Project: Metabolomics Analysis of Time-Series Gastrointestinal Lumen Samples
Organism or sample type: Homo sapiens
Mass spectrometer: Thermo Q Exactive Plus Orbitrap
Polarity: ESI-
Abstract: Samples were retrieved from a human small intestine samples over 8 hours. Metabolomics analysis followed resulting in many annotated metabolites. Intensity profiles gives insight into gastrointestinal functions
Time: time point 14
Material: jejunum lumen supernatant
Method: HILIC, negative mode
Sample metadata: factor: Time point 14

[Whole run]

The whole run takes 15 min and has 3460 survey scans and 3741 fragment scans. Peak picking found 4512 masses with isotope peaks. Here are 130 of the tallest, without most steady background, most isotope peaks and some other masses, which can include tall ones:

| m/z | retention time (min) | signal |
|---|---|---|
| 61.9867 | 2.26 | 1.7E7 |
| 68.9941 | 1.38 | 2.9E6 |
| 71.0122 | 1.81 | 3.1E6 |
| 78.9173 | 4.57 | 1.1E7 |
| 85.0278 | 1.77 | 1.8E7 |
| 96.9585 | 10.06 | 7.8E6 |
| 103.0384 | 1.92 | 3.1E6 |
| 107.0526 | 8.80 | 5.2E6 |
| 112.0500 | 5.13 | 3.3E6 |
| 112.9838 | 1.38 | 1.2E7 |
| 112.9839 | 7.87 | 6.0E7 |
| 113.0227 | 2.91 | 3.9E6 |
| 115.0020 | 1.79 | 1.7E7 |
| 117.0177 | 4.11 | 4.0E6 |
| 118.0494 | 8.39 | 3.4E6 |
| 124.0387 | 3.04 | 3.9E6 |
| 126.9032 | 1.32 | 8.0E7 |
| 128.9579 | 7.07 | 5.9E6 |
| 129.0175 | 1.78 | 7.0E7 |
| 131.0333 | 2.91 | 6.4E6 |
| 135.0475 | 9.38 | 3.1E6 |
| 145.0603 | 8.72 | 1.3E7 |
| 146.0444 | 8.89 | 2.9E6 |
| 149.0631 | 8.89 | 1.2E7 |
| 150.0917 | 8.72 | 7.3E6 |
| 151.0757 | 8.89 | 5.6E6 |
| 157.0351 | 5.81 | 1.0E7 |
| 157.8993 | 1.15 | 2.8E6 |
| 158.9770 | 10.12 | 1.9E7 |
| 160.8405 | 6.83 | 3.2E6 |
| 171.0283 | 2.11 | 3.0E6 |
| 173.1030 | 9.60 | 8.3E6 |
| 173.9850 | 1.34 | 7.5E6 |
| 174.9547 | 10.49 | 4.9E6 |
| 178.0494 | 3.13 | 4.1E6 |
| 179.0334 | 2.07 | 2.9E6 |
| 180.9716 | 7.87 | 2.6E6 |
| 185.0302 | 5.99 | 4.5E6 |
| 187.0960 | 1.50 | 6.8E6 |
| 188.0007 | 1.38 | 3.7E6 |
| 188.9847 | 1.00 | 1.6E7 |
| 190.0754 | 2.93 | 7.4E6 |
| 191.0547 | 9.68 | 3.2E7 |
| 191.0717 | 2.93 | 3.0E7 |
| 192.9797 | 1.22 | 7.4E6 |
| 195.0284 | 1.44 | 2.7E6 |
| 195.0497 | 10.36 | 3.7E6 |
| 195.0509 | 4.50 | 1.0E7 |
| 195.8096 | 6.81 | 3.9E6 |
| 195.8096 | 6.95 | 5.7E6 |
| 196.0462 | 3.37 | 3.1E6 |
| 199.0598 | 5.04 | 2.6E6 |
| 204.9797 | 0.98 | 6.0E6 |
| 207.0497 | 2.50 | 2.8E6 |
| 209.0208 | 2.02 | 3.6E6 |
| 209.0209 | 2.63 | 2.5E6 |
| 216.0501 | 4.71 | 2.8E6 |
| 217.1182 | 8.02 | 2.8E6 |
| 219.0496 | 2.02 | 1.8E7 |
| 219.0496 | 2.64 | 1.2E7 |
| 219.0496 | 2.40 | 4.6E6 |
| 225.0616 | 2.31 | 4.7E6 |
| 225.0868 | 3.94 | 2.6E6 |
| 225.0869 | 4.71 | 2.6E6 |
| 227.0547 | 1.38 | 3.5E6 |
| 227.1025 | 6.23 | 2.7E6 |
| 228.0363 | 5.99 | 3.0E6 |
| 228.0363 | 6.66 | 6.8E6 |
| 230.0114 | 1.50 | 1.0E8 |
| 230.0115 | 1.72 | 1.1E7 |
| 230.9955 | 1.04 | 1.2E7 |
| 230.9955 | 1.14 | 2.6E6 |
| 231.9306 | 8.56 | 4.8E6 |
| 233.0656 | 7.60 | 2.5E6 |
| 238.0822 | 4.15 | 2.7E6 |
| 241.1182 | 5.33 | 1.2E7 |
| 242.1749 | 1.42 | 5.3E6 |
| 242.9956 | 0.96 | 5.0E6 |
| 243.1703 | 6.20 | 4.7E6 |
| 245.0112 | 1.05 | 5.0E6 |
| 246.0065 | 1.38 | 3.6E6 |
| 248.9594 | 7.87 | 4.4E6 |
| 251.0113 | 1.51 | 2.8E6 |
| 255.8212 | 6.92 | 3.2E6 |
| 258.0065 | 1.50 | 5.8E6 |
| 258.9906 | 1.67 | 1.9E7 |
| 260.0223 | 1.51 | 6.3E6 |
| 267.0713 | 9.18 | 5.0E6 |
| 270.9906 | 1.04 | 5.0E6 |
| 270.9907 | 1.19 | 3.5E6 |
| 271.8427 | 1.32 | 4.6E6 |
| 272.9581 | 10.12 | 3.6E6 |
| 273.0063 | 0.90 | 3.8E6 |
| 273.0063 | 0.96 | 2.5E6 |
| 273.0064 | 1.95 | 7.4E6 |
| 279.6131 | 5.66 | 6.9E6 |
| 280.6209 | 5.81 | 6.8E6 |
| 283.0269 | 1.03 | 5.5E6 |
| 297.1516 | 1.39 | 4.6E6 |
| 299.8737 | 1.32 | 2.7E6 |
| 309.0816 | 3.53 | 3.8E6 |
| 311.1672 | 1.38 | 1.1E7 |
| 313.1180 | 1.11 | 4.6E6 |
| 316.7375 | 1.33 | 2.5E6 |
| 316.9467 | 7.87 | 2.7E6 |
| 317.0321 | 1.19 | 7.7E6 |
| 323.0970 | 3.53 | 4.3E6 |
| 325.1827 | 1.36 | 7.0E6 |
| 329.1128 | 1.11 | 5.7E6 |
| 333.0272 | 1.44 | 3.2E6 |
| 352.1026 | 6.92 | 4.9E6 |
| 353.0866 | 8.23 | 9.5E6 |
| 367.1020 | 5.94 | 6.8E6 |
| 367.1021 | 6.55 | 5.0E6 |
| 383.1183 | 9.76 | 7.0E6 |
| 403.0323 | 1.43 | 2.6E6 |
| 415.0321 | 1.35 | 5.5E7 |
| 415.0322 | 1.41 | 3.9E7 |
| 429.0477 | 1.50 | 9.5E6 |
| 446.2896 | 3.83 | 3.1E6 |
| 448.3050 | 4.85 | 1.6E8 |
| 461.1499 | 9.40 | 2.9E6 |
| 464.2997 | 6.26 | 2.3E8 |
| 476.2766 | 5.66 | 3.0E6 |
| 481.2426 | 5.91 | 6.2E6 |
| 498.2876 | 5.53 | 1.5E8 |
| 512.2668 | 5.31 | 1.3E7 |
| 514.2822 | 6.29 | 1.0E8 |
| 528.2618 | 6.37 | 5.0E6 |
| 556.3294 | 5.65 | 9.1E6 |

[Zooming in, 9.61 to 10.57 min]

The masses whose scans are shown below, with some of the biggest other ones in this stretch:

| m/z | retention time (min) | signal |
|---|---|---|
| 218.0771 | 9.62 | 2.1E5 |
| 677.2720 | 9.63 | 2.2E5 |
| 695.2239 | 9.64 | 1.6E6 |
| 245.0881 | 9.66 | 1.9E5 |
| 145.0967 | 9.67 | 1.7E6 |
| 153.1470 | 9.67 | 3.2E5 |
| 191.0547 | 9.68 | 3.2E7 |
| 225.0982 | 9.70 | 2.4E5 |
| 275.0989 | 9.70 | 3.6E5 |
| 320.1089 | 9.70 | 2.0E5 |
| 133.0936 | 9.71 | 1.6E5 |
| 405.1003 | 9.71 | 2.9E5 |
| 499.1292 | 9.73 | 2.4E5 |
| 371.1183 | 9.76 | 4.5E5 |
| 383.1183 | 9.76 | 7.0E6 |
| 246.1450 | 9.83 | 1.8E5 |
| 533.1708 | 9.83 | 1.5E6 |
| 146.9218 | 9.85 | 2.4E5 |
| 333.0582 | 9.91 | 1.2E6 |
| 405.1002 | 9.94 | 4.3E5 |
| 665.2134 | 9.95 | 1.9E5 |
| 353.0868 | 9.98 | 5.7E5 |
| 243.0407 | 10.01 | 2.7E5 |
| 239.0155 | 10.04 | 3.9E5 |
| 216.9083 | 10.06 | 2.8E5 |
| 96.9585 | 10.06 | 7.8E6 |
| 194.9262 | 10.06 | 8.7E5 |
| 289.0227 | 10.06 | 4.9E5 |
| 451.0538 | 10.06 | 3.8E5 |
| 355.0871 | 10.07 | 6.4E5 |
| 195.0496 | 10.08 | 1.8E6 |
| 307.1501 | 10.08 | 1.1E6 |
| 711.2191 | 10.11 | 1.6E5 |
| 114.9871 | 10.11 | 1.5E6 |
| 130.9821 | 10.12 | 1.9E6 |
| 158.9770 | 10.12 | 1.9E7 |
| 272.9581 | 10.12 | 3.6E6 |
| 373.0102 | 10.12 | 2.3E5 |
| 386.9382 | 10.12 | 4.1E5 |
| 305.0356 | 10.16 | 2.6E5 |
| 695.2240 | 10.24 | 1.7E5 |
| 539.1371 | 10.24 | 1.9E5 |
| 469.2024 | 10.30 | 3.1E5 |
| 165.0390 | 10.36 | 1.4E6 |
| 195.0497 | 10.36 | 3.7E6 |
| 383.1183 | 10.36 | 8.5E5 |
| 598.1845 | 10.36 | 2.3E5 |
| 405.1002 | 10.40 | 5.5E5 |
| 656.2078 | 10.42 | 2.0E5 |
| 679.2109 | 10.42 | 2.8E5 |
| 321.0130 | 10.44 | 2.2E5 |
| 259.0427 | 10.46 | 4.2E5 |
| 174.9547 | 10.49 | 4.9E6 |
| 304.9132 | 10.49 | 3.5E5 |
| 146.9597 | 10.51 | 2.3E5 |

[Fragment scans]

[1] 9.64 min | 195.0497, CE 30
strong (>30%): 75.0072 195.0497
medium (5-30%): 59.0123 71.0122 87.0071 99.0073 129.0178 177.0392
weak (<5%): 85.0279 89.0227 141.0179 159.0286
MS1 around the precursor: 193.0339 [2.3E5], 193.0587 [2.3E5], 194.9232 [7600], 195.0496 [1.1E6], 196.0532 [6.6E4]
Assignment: C6H12O7, [M-H]-: Gluconic acid or an isomer (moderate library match). O=C(O)C(O)C(O)C(O)C(O)CO. (Organooxygen compounds).
Assigned peaks: 195.0497 = precursor; 177.0392 = C6H9O6- (H2O lost); 159.0286 = C6H7O5- (2 H2O lost); 129.0178 = C5H5O4-; 99.0073 = C4H3O3-; 89.0227 = C3H5O3-; 87.0071 = C3H3O3-; 85.0279 = C4H5O2-; 75.0072 = C2H3O3-; 71.0122 = C3H3O2-; 59.0123 = C2H3O2-

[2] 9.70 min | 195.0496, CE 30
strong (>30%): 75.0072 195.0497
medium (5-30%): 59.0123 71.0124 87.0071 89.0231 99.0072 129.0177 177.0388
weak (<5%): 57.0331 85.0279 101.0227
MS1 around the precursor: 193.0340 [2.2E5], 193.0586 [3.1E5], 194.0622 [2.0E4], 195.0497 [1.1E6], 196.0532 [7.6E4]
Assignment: C6H12O7, [M-H]-: Gluconic acid or an isomer (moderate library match). O=C(O)C(O)C(O)C(O)C(O)CO.
Assigned peaks: 195.0497 = precursor; 177.0388 = C6H9O6- (H2O lost); 129.0177 = C5H5O4-; 101.0227 = C4H5O3- (C2H6O4 lost); 99.0072 = C4H3O3-; 89.0231 = C3H5O3-; 87.0071 = C3H3O3-; 85.0279 = C4H5O2-; 75.0072 = C2H3O3-; 71.0124 = C3H3O2-; 59.0123 = C2H3O2-; 57.0331 = C3H5O-

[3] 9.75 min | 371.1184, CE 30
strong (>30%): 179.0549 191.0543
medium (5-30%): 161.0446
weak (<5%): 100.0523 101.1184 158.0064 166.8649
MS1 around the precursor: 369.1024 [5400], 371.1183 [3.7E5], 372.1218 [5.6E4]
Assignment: The ion is C13H23O12-.
Assigned peaks: 191.0543 = C7H11O6-; 179.0549 = C6H11O6-; 161.0446 = C6H9O5-

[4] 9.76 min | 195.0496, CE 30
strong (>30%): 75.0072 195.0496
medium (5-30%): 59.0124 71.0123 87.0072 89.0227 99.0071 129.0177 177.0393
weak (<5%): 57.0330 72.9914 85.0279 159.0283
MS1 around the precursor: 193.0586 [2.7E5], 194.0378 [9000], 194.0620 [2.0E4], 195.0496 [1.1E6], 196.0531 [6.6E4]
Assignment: [M-H]- of C6H12O7. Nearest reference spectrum Gluconic acid, O=C(O)C(O)C(O)C(O)C(O)CO; the fit is partial, so an isomer is as likely.
Assigned peaks: 195.0496 = precursor; 177.0393 = C6H9O6- (H2O lost); 159.0283 = C6H7O5- (2 H2O lost); 129.0177 = C5H5O4-; 99.0071 = C4H3O3-; 89.0227 = C3H5O3-; 87.0072 = C3H3O3-; 85.0279 = C4H5O2-; 75.0072 = C2H3O3-; 72.9914 = C2HO3-; 71.0123 = C3H3O2-; 59.0124 = C2H3O2-

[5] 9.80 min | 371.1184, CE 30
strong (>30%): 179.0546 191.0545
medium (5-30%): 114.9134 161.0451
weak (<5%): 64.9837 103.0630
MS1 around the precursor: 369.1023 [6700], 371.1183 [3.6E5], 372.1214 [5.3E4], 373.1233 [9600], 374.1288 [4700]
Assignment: The ion is C13H23O12-.
Assigned peaks: 191.0545 = C7H11O6-; 179.0546 = C6H11O6-

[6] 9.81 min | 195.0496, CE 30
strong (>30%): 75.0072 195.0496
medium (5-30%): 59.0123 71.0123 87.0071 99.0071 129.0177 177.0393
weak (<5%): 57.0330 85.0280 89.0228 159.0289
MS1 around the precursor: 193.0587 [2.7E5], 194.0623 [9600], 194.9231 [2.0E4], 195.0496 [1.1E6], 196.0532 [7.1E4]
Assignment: [M-H]- of C6H12O7. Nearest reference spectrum Gluconic acid, OC(CO)C(O)C(O)C(O)C(=O)O; the fit is partial, so an isomer is as likely. Class: Organic oxygen compounds / Organooxygen compounds.
Assigned peaks: 195.0496 = precursor; 177.0393 = C6H9O6- (H2O lost); 159.0289 = C6H7O5- (2 H2O lost); 129.0177 = C5H5O4-; 99.0071 = C4H3O3-; 89.0228 = C3H5O3-; 87.0071 = C3H3O3-; 85.0280 = C4H5O2-; 75.0072 = C2H3O3-; 71.0123 = C3H3O2-; 59.0123 = C2H3O2-; 57.0330 = C3H5O-

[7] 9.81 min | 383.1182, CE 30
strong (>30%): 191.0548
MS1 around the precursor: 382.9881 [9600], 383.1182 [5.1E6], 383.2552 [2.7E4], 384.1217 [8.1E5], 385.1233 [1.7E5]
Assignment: The ion is C14H23O12-.
Assigned peaks: 191.0548 = C7H11O6-

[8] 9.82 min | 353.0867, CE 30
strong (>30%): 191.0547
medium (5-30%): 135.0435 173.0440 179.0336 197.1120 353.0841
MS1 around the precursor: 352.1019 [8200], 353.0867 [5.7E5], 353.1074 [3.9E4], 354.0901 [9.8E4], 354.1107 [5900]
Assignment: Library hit: Chlorogenic Acid; C16H18O9; [M-H]-; O=C(C=Cc1ccc(O)c(O)c1)OC1CC(O)(C(=O)O)CC(O)C1O. Ambiguous: Cryptochlorogenic acid (O=C(C=Cc1ccc(O)c(O)c1)OC1C(O)CC(O)(C(=O)O)CC1O) fits too.
Assigned peaks: 353.0841 = precursor; 191.0547 = C7H11O6-; 179.0336 = C9H7O4-; 173.0440 = C7H9O5-; 135.0435 = C8H7O2-

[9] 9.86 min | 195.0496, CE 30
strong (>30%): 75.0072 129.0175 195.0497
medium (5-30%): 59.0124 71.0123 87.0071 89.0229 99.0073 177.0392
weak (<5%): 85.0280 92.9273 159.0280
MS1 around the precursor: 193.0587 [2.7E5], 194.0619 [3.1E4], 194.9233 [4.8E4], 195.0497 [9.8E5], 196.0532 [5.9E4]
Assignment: C6H12O7, [M-H]-: Gluconic acid or an isomer (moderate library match). OC(=O)C(O)C(O)C(O)C(O)CO. Compound class: Organooxygen compounds.
Assigned peaks: 195.0497 = precursor; 177.0392 = C6H9O6- (H2O lost); 159.0280 = C6H7O5- (2 H2O lost); 129.0175 = C5H5O4-; 99.0073 = C4H3O3-; 89.0229 = C3H5O3-; 87.0071 = C3H3O3-; 85.0280 = C4H5O2-; 75.0072 = C2H3O3-; 71.0123 = C3H3O2-; 59.0124 = C2H3O2-

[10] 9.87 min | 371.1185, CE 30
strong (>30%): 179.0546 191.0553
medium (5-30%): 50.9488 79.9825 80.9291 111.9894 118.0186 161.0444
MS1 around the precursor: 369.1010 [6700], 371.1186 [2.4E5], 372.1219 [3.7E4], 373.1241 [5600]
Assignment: The ion is C13H23O12-.
Assigned peaks: 191.0553 = C7H11O6-; 179.0546 = C6H11O6-; 161.0444 = C6H9O5-

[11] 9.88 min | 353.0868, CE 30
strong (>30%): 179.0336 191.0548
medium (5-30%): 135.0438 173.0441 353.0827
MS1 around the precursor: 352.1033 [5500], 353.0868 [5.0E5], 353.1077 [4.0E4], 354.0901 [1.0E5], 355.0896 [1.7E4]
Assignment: C16H18O9, seen as [M-H]-. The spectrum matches Chlorogenic Acid, O=C(C=Cc1ccc(O)c(O)c1)OC1CC(O)(C(=O)O)CC(O)C1O (MSI level 2). Alternative with the same formula: Cryptochlorogenic acid (O=C(C=Cc1ccc(O)c(O)c1)OC1C(O)CC(O)(C(=O)O)CC1O).
Assigned peaks: 353.0827 = precursor; 191.0548 = C7H11O6-; 179.0336 = C9H7O4-; 173.0441 = C7H9O5-; 135.0438 = C8H7O2-

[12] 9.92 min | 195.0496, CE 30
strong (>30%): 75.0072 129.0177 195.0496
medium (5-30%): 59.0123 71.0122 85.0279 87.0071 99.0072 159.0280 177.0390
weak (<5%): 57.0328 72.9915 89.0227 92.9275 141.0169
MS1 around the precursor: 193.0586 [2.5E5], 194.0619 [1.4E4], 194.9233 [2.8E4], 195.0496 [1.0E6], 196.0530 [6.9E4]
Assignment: Tentative: Gluconic acid (C6H12O7, [M-H]-), C(=O)(O)C(O)C(O)C(O)C(O)CO, or a close isomer. Compound class: Organic oxygen compounds / Organooxygen compounds.
Assigned peaks: 195.0496 = precursor; 177.0390 = C6H9O6- (H2O lost); 159.0280 = C6H7O5- (2 H2O lost); 129.0177 = C5H5O4-; 99.0072 = C4H3O3-; 89.0227 = C3H5O3-; 87.0071 = C3H3O3-; 85.0279 = C4H5O2-; 75.0072 = C2H3O3-; 72.9915 = C2HO3-; 71.0122 = C3H3O2-; 59.0123 = C2H3O2-

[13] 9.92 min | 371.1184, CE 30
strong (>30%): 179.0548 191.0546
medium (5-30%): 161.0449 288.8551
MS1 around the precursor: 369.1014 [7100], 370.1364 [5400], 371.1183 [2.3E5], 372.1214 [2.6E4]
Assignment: The ion is C13H23O12-.
Assigned peaks: 191.0546 = C7H11O6-; 179.0548 = C6H11O6-; 161.0449 = C6H9O5-

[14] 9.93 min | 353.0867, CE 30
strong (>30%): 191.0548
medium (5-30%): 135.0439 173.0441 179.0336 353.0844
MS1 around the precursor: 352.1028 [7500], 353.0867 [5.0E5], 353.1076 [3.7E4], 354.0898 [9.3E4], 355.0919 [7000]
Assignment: The ion is C16H17O9-. Likely class: Cinnamic acids and derivatives.
Assigned peaks: 353.0844 = precursor; 191.0548 = C7H11O6-; 179.0336 = C9H7O4-; 173.0441 = C7H9O5-; 135.0439 = C8H7O2-

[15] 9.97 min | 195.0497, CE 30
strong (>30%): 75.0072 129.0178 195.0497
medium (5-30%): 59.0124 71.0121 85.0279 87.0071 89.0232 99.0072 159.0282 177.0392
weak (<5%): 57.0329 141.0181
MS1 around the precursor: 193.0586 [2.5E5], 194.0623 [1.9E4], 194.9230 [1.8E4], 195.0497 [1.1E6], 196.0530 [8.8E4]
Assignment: [M-H]- of C6H12O7. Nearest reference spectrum Gluconic acid, O=C(O)C(O)C(O)C(O)C(O)CO; the fit is partial, so an isomer is as likely.
Assigned peaks: 195.0497 = precursor; 177.0392 = C6H9O6- (H2O lost); 159.0282 = C6H7O5- (2 H2O lost); 129.0178 = C5H5O4-; 99.0072 = C4H3O3-; 89.0232 = C3H5O3-; 87.0071 = C3H3O3-; 85.0279 = C4H5O2-; 75.0072 = C2H3O3-; 71.0121 = C3H3O2-; 59.0124 = C2H3O2-

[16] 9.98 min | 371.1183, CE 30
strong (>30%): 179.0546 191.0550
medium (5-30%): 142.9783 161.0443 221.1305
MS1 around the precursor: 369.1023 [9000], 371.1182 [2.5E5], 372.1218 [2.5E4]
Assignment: The ion is C13H23O12-.
Assigned peaks: 191.0550 = C7H11O6-; 179.0546 = C6H11O6-; 161.0443 = C6H9O5-

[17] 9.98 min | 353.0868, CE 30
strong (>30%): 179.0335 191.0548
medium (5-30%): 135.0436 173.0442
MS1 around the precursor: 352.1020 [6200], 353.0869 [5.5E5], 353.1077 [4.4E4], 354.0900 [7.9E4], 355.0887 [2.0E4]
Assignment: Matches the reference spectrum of Chlorogenic Acid. Formula C16H18O9, ion [M-H]-, structure O=C(C=Cc1ccc(O)c(O)c1)OC1CC(O)(C(=O)O)CC(O)C1O. The isomer Cryptochlorogenic acid (O=C(C=Cc1ccc(O)c(O)c1)OC1C(O)CC(O)(C(=O)O)CC1O) fits about as well. Class: Organic oxygen compounds / Organooxygen compounds.
Assigned peaks: 191.0548 = C7H11O6-; 179.0335 = C9H7O4-; 173.0442 = C7H9O5-; 135.0436 = C8H7O2-

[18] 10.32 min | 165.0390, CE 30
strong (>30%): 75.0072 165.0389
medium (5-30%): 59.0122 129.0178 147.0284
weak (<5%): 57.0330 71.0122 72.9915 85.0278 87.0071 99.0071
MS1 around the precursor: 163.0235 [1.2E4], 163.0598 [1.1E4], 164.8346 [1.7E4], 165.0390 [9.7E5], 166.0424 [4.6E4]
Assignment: [M-H]- of C5H10O6, probably Xylonic acid, O=C(O)C(O)C(O)C(O)CO. Likely class: Organooxygen compounds.
Candidates for C5H10O6 [M-H]-, with the chance of each: Xylonic acid, O=C(O)C(O)C(O)C(O)CO: 0.78; something else: 0.22
Assigned peaks: 165.0389 = precursor; 147.0284 = C5H7O5- (H2O lost); 129.0178 = C5H5O4- (2 H2O lost); 87.0071 = C3H3O3- (C2H6O3 lost); 85.0278 = C4H5O2- (CH4O4 lost); 75.0072 = C2H3O3- (C3H6O3 lost); 72.9915 = C2HO3- (C3H8O3 lost); 59.0122 = C2H3O2- acetate or sugar cross-ring ion

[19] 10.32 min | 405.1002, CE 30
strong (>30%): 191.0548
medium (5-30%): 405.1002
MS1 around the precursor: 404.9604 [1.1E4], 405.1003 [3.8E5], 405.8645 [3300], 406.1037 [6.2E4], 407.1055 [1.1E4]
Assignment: Tentative composition C14H22NaO12-. This ion alone may not settle the call.
Assigned peaks: 405.1002 = precursor; 191.0548 = C7H11O6-

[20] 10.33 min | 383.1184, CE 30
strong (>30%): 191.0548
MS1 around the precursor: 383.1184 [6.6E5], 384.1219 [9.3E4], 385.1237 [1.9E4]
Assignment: Tentative composition C14H23O12-. A better scan would help confirm this.
Assigned peaks: 191.0548 = C7H11O6-

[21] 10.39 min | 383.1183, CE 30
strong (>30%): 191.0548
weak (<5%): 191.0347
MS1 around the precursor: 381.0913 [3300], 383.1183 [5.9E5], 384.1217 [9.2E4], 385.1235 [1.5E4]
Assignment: Tentative composition C14H23O12-. A better scan would help confirm this.
Assigned peaks: 191.0548 = C7H11O6-

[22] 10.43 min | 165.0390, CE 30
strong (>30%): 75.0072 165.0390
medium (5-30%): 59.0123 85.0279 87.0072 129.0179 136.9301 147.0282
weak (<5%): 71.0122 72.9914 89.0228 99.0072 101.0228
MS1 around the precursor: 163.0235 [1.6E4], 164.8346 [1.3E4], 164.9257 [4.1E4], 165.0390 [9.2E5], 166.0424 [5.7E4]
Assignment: [M-H]- of C5H10O6, probably Xylonic acid, O=C(O)C(O)C(O)C(O)CO. Likely class: Organooxygen compounds.
Candidates for C5H10O6 [M-H]-, with the chance of each: Xylonic acid, O=C(O)C(O)C(O)C(O)CO: 0.80; something else: 0.20
Assigned peaks: 165.0390 = precursor; 147.0282 = C5H7O5- (H2O lost); 129.0179 = C5H5O4- (2 H2O lost); 99.0072 = C4H3O3-; 87.0072 = C3H3O3- (C2H6O3 lost); 85.0279 = C4H5O2- (CH4O4 lost); 75.0072 = C2H3O3- (C3H6O3 lost); 59.0123 = C2H3O2- acetate or sugar cross-ring ion

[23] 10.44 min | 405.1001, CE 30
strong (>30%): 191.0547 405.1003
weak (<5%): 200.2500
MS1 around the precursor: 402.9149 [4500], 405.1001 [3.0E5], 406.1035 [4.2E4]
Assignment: Tentative composition C14H22NaO12-. This ion alone may not settle the call.
Assigned peaks: 405.1003 = precursor; 191.0547 = C7H11O6-

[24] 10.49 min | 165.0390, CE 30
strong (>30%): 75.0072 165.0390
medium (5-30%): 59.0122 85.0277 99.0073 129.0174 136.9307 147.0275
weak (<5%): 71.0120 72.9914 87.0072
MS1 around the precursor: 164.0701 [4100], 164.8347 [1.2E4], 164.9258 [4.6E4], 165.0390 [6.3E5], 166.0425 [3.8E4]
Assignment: [M-H]- of C5H10O6, probably Xylonic acid, O=C(O)C(O)C(O)C(O)CO. Likely class: Organooxygen compounds.
Candidates for C5H10O6 [M-H]-, with the chance of each: Xylonic acid, O=C(O)C(O)C(O)C(O)CO: 0.77; something else: 0.23
Assigned peaks: 165.0390 = precursor; 147.0275 = C5H7O5- (H2O lost); 129.0174 = C5H5O4- (2 H2O lost); 99.0073 = C4H3O3-; 85.0277 = C4H5O2- (CH4O4 lost); 75.0072 = C2H3O3- (C3H6O3 lost)

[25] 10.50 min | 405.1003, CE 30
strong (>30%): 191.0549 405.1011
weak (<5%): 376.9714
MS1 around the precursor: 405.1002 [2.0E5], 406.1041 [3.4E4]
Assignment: Tentative composition C14H22NaO12-. This ion alone may not settle the call.
Assigned peaks: 405.1011 = precursor; 191.0549 = C7H11O6-

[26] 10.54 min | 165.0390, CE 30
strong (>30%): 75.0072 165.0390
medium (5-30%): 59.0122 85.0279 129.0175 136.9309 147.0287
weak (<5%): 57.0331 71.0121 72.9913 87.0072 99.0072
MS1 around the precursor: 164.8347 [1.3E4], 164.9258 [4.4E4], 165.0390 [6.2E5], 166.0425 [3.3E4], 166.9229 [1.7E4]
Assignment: [M-H]- of C5H10O6, probably Xylonic acid, O=C(O)C(O)C(O)C(O)CO. Likely class: Organooxygen compounds.
Candidates for C5H10O6 [M-H]-, with the chance of each: Xylonic acid, O=C(O)C(O)C(O)C(O)CO: 0.80; something else: 0.20
Assigned peaks: 165.0390 = precursor; 147.0287 = C5H7O5- (H2O lost); 129.0175 = C5H5O4- (2 H2O lost); 99.0072 = C4H3O3-; 85.0279 = C4H5O2- (CH4O4 lost); 75.0072 = C2H3O3- (C3H6O3 lost)

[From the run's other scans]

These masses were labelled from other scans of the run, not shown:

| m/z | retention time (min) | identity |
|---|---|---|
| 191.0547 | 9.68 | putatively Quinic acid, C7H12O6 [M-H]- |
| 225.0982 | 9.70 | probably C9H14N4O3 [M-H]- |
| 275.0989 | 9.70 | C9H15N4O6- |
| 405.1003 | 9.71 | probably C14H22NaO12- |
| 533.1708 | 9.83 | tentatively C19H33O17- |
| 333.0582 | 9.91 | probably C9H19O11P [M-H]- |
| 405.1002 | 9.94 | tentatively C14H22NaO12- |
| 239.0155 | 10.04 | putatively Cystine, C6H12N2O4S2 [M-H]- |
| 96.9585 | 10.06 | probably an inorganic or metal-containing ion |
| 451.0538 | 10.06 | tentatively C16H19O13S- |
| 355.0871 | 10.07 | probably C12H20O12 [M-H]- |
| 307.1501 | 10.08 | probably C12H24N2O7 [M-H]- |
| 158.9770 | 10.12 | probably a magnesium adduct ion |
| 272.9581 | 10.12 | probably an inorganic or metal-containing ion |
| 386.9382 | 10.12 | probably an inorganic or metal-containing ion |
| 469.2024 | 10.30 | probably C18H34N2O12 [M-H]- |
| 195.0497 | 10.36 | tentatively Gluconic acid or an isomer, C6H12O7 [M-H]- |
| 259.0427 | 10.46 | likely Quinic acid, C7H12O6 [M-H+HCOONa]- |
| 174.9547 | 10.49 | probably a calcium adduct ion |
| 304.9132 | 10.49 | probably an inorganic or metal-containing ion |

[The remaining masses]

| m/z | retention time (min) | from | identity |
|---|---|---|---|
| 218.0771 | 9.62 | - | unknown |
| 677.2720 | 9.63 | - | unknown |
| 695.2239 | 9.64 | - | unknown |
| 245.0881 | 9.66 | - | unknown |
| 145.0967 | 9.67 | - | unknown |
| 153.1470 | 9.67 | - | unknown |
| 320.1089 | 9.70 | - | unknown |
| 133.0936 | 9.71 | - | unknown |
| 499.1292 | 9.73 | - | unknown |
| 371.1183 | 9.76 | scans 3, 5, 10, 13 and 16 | C13H23O12- |
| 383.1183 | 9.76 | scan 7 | C14H23O12- |
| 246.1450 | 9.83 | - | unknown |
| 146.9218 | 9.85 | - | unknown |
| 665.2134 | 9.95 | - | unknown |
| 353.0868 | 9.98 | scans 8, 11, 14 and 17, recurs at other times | putatively Chlorogenic Acid or an isomer, C16H18O9 [M-H]- (perhaps background, or a peak's tail) |
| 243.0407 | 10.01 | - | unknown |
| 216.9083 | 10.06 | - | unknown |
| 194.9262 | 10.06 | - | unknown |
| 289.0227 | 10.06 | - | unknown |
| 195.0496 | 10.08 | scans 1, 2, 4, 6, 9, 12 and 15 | tentatively Gluconic acid or an isomer, C6H12O7 [M-H]- |
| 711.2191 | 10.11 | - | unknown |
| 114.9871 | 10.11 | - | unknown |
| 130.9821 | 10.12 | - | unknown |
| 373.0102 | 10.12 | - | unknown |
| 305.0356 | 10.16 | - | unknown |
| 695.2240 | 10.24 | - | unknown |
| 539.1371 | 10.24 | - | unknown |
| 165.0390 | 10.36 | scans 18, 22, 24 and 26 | likely Xylonic acid, C5H10O6 [M-H]- |
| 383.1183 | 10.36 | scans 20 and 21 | tentatively C14H23O12- |
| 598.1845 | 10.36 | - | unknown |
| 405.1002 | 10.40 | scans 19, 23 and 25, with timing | probably [2M+Na-2H]- of the molecule that gives 259.0427 (likely Quinic acid) |
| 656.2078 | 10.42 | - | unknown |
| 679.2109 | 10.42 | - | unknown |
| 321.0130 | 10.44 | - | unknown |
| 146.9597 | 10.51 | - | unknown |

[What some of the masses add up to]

- At 10.46 min, 2 masses probably come from one molecule, likely Quinic acid (C7H12O6): 259.0427 [M-H+HCOONa]- and 405.1002 [2M+Na-2H]-.